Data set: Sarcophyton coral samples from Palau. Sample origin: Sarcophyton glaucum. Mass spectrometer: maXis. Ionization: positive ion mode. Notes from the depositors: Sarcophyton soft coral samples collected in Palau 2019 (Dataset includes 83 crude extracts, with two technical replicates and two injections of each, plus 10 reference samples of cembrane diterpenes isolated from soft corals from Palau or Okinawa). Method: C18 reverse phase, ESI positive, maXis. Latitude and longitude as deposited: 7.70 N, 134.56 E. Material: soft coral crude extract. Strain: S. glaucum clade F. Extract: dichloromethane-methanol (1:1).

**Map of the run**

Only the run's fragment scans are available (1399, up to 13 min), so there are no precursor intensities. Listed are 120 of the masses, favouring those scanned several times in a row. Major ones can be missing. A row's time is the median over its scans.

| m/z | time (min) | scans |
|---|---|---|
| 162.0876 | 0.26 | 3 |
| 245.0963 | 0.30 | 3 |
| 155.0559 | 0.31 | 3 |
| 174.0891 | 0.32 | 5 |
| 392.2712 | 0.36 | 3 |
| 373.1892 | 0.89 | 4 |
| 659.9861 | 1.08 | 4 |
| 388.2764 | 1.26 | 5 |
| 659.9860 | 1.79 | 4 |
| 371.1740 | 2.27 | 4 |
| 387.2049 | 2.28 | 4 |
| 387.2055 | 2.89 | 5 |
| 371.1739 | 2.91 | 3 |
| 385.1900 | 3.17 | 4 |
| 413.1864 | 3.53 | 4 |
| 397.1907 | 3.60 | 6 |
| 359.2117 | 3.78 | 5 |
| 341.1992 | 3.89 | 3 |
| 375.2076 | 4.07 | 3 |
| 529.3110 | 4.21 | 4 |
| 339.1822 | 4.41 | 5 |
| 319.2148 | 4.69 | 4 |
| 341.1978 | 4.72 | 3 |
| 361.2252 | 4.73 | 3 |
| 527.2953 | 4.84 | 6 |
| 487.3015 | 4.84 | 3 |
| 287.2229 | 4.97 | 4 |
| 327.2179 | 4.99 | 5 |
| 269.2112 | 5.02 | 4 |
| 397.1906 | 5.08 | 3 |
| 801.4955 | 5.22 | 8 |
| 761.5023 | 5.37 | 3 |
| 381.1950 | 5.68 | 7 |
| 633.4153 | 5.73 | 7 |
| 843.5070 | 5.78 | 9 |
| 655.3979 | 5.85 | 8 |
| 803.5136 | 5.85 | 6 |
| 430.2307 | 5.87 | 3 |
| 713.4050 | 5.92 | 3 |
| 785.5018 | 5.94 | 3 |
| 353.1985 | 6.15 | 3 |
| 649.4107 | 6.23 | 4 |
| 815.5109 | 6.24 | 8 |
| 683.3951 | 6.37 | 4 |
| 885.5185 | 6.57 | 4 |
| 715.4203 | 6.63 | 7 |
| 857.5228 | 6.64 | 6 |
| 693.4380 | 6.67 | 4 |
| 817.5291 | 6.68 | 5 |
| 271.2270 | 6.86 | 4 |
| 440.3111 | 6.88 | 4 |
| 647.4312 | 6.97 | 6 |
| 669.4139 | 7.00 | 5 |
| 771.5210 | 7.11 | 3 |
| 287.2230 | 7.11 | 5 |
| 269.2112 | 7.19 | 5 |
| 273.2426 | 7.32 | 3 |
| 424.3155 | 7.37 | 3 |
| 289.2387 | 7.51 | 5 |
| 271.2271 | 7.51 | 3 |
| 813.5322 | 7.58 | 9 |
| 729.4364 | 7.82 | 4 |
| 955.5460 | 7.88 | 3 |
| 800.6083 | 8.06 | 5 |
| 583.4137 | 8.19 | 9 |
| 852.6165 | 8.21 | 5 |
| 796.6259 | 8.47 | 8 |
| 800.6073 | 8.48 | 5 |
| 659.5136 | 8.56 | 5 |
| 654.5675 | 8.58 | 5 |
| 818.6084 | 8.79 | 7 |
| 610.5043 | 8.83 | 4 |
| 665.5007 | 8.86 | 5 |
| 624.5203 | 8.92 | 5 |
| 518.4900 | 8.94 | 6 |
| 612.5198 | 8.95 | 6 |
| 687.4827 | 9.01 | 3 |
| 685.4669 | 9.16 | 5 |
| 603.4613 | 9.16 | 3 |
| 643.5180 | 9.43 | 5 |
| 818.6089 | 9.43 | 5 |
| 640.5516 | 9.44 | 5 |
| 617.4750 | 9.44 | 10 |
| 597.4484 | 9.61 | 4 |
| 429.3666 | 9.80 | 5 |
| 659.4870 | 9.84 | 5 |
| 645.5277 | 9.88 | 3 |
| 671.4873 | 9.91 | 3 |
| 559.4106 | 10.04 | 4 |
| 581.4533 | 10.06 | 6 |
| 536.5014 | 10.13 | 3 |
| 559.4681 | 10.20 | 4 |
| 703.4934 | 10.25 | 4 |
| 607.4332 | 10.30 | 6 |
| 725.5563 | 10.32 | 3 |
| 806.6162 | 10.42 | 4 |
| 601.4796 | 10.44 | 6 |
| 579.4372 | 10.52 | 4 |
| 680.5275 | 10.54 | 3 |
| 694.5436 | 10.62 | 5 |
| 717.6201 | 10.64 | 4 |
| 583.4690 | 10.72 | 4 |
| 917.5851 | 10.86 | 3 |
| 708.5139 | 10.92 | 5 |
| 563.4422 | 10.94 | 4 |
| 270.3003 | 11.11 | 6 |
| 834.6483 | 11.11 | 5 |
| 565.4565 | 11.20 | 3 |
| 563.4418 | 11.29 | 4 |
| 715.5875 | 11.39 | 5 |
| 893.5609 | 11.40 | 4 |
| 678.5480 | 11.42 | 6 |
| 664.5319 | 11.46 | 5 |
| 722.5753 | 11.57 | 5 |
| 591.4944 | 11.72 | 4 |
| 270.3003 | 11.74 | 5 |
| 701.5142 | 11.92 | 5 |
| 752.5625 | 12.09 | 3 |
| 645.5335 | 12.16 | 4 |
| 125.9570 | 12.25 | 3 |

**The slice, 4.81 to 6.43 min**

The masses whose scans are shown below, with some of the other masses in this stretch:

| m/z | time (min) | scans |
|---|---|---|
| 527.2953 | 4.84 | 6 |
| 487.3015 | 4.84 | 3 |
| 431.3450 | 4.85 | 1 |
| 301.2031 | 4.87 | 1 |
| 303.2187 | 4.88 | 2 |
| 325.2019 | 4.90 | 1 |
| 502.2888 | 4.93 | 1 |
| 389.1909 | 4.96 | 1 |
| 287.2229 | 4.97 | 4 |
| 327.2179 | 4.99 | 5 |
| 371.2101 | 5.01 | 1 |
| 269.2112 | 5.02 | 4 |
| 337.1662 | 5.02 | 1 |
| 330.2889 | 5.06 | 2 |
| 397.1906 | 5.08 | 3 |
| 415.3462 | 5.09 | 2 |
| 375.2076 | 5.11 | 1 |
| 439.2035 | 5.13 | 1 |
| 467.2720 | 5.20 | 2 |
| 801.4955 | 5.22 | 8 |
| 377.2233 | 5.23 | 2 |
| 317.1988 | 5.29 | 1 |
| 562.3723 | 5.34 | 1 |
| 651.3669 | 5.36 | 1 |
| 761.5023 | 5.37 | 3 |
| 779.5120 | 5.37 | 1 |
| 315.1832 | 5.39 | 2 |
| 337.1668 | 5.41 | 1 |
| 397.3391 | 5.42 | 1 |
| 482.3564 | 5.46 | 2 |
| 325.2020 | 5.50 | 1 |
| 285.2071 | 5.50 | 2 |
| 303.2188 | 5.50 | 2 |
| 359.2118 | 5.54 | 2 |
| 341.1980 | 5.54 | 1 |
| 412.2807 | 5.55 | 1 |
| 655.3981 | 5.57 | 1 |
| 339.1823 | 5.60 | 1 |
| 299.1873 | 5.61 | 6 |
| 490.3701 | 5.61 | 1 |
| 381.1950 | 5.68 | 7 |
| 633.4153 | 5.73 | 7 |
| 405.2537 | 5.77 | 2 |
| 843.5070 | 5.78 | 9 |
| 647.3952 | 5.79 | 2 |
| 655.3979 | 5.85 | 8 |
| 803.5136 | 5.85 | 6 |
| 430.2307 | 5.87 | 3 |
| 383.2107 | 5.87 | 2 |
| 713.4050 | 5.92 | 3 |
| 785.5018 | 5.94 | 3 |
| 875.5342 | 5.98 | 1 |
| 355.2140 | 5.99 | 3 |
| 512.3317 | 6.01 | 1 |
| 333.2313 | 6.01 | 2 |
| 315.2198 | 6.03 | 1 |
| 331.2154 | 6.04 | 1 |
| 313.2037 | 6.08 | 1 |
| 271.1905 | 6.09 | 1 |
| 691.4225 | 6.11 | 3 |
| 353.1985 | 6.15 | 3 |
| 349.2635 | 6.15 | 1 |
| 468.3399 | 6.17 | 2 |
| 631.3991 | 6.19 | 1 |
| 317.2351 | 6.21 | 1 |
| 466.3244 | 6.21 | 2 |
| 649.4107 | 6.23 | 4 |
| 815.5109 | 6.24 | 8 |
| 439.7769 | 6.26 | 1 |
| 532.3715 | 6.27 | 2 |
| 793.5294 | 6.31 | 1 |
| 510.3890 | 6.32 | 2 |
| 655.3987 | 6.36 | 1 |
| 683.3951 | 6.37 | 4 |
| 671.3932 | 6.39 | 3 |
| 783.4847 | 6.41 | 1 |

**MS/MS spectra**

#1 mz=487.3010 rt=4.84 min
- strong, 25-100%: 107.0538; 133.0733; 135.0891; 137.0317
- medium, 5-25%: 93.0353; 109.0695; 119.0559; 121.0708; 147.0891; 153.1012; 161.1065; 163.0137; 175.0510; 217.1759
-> No confident formula. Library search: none.

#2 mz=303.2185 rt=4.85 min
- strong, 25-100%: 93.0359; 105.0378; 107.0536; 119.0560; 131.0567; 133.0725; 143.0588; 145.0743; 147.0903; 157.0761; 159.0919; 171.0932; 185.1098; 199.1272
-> Small ions: 159.0919 C10H11N2+, 157.0761 C10H9N2+. No confident formula. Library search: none.

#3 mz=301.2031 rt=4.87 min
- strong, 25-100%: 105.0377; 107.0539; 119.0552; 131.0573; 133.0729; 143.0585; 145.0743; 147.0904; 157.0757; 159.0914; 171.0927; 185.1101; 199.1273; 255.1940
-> Small ions: 159.0914 C10H11N2+, 157.0757 C10H9N2+. No confident formula. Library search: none.

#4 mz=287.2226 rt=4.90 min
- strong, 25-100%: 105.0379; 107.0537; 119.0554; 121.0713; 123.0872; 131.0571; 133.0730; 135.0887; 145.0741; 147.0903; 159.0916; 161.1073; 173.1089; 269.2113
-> Losses from the precursor: H2O to 269.2113. Small ions: 161.1073 C10H13N2+, 159.0916 C10H11N2+. No confident formula. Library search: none.

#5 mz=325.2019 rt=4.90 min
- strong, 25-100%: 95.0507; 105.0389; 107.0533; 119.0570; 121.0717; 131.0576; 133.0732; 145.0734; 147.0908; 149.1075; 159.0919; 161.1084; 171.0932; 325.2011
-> Small ions: 159.0919 C10H11N2+, 149.1075 C9H13N2+. No confident formula. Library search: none.

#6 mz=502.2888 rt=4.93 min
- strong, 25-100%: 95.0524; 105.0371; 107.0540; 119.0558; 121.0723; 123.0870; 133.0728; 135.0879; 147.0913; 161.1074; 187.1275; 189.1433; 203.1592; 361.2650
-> Small ions: 161.1074 C10H13N2+, 147.0913 C9H11N2+. No confident formula. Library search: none.

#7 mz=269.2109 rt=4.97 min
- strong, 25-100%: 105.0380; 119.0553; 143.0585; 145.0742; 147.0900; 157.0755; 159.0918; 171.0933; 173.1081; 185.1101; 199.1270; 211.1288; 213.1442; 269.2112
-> No confident formula. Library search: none.

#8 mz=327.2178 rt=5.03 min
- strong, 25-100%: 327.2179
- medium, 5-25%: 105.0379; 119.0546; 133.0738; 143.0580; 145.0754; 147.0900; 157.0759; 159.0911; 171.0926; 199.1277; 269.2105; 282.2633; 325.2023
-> Small ions: 159.0911 C10H11N2+, 157.0759 C10H9N2+. No confident formula. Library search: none.

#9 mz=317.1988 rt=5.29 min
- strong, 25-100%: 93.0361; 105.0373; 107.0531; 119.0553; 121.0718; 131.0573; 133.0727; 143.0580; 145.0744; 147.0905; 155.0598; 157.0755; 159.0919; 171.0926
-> Small ions: 159.0919 C10H11N2+, 157.0755 C10H9N2+. No confident formula. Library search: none.

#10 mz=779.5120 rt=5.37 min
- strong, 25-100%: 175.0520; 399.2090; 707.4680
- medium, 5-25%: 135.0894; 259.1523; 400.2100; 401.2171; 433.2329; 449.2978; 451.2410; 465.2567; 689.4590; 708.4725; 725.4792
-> Losses from the precursor: 3 H2O to 725.4792. No confident formula. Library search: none.

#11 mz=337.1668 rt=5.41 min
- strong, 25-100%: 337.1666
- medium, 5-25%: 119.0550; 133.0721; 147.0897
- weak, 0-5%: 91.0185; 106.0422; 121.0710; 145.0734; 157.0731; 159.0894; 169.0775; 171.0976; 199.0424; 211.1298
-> Tentative composition C19H21N4O2+. A better scan would help confirm this.

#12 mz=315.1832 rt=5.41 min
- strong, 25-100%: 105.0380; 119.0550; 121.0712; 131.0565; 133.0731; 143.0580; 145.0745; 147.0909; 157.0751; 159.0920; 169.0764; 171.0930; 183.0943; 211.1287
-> Small ions: 169.0764 C11H9N2+, 159.0920 C10H11N2+. No confident formula. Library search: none.

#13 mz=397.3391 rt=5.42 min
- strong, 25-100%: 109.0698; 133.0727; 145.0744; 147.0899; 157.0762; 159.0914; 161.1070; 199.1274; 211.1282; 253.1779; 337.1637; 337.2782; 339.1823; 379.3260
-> Small ions: 161.1070 C10H13N2+, 159.0914 C10H11N2+, 157.0762 C10H9N2+. No confident formula. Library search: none.

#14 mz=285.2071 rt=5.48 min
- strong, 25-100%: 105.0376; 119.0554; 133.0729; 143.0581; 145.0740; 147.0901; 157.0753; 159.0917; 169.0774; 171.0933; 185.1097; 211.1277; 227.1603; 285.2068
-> Small ions: 159.0917 C10H11N2+. No confident formula. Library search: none.

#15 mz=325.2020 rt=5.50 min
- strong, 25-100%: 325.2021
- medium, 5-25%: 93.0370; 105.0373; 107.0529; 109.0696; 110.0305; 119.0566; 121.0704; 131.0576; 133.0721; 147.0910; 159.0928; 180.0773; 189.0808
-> No confident formula. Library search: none.

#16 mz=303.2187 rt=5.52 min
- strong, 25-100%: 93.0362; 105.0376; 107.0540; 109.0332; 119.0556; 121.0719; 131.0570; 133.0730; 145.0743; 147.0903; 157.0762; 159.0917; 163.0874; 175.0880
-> Small ions: 159.0917 C10H11N2+, 157.0762 C10H9N2+. No confident formula. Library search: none.

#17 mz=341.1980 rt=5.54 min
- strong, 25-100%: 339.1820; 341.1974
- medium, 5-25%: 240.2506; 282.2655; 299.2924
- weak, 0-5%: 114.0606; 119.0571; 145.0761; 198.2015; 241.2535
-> Tentative composition C18H29O6+. May be an in-source fragment.

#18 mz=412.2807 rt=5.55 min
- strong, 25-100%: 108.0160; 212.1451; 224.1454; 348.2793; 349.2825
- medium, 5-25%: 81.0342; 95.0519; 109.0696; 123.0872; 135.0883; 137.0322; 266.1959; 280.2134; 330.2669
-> No confident formula. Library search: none.

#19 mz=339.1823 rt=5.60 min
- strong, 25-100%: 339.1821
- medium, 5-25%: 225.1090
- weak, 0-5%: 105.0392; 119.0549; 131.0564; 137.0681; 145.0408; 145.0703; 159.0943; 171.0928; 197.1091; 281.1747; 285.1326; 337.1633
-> Composition C18H27O6+; not identified further. May be an in-source fragment.

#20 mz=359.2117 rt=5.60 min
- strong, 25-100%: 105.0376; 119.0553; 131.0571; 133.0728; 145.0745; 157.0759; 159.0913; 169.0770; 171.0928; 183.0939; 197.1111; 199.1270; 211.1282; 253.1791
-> Small ions: 159.0913 C10H11N2+, 157.0759 C10H9N2+. No confident formula. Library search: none.

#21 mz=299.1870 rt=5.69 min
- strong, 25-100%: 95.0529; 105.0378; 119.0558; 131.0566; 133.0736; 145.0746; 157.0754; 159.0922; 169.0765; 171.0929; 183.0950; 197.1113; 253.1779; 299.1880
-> Small ions: 169.0765 C11H9N2+, 159.0922 C10H11N2+. No confident formula. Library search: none.

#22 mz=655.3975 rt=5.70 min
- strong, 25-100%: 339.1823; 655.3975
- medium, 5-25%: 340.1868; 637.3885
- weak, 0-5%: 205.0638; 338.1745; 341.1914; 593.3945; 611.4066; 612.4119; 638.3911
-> Likely formula C40H56O6 ([M+Na]+, ion C40H56NaO6+).

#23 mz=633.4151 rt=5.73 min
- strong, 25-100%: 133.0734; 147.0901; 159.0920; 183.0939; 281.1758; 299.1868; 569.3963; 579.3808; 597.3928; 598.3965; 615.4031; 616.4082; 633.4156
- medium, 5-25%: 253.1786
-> Composition C40H57O6+; not identified further. This ion alone may not settle the call.

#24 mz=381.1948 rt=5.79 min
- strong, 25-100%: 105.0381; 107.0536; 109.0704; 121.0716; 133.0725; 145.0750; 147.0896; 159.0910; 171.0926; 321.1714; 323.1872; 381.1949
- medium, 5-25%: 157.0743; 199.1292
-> No confident formula. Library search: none.

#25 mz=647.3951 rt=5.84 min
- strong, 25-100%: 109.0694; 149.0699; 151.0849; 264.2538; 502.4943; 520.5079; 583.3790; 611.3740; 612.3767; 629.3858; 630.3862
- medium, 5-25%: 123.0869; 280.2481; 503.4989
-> Losses from the precursor: 2 H2O to 611.3740, CH2O2 + H2O to 583.3790. No confident formula. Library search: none.

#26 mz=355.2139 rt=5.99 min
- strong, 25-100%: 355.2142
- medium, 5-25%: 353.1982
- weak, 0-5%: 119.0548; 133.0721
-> Candidate ion formulas, none certain: C20H27N4O2+ 0.24. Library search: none.

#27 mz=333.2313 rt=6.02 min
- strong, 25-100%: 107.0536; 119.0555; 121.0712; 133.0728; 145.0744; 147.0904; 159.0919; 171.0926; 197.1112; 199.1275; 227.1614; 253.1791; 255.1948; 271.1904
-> Small ions: 159.0919 C10H11N2+. No confident formula. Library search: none.

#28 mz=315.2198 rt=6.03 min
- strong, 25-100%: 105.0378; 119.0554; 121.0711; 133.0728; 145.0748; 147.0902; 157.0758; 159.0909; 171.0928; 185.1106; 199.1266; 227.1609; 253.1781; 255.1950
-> No confident formula. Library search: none.

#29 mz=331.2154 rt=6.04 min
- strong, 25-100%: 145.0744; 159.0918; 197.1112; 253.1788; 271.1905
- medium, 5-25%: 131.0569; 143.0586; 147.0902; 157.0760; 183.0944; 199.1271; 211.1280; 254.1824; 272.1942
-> Small ions: 159.0918 C10H11N2+, 157.0760 C10H9N2+. No confident formula. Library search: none.

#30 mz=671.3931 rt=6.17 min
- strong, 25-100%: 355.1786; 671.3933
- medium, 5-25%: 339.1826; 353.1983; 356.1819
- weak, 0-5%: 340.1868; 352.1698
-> Tentative composition C40H56NaO7+. This ion alone may not settle the call.

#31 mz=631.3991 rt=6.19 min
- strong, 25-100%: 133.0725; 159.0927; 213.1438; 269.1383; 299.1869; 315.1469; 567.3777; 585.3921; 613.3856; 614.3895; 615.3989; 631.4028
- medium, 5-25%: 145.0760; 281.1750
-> Losses from the precursor: CH2O2 to 585.3921. Small ions: 145.0760 C9H9N2+. No confident formula. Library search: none.

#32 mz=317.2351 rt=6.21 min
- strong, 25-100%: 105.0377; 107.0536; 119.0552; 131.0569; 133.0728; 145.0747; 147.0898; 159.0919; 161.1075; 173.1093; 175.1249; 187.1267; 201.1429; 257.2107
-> Small ions: 161.1075 C10H13N2+, 159.0919 C10H11N2+. No confident formula. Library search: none.

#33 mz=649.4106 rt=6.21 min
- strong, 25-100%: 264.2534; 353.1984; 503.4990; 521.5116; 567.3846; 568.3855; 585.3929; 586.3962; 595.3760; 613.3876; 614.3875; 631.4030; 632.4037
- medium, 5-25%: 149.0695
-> Tentative composition C40H57O7+.

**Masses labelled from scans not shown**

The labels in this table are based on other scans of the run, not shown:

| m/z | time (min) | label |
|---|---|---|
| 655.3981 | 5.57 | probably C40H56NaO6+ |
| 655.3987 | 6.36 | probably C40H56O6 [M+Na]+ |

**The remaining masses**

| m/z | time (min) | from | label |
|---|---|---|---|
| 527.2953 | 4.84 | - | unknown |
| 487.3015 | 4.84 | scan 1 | unknown |
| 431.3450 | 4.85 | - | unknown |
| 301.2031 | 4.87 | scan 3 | unknown |
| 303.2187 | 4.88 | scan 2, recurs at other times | unknown (perhaps background, or a peak's tail) |
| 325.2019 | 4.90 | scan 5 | unknown |
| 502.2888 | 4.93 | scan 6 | unknown |
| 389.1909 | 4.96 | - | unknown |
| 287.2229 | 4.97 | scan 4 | unknown |
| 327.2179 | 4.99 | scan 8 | unknown |
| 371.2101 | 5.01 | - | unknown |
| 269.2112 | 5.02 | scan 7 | unknown |
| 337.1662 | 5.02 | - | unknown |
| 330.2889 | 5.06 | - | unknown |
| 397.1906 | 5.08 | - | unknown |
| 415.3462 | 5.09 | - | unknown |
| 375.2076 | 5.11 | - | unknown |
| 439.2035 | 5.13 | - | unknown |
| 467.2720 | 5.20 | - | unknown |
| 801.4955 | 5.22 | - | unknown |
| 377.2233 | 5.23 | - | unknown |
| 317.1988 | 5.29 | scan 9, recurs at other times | unknown (perhaps background, or a peak's tail) |
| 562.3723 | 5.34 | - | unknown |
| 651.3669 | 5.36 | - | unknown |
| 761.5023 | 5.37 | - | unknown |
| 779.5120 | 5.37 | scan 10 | unknown |
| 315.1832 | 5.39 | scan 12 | unknown |
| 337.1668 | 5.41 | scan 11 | tentatively C19H21N4O2+ |
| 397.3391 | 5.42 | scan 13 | unknown |
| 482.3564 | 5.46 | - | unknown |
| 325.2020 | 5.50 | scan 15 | unknown |
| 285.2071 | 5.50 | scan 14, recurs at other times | unknown (perhaps background, or a peak's tail) |
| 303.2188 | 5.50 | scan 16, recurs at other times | unknown (perhaps background, or a peak's tail) |
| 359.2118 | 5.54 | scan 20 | unknown |
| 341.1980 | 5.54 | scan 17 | tentatively C18H29O6+ |
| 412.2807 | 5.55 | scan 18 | unknown |
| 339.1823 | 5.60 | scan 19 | probably C18H27O6+ |
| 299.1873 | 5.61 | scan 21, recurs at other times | unknown (perhaps background, or a peak's tail) |
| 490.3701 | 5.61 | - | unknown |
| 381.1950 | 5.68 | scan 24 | unknown |
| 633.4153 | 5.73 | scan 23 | probably C40H57O6+ |
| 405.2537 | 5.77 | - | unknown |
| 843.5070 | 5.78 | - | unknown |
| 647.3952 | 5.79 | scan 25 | unknown |
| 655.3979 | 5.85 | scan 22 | probably C40H56O6 [M+Na]+ |
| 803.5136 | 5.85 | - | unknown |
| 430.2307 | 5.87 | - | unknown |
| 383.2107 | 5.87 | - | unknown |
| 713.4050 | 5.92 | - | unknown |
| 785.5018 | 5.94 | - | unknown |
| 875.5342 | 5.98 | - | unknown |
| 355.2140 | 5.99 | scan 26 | unknown |
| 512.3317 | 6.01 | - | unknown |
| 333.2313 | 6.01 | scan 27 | unknown |
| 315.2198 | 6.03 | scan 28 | unknown |
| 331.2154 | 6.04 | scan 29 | unknown |
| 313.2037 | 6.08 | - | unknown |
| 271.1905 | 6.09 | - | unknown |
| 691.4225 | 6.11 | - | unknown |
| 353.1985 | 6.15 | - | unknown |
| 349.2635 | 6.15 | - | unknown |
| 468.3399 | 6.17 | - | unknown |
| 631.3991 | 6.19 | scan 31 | unknown |
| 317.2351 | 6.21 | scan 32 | unknown |
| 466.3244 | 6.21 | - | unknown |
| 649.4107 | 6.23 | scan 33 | tentatively C40H57O7+ |
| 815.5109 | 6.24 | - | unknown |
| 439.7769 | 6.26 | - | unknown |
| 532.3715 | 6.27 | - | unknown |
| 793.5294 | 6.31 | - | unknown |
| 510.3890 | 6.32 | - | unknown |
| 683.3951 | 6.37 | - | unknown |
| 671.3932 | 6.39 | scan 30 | tentatively C40H56NaO7+ |
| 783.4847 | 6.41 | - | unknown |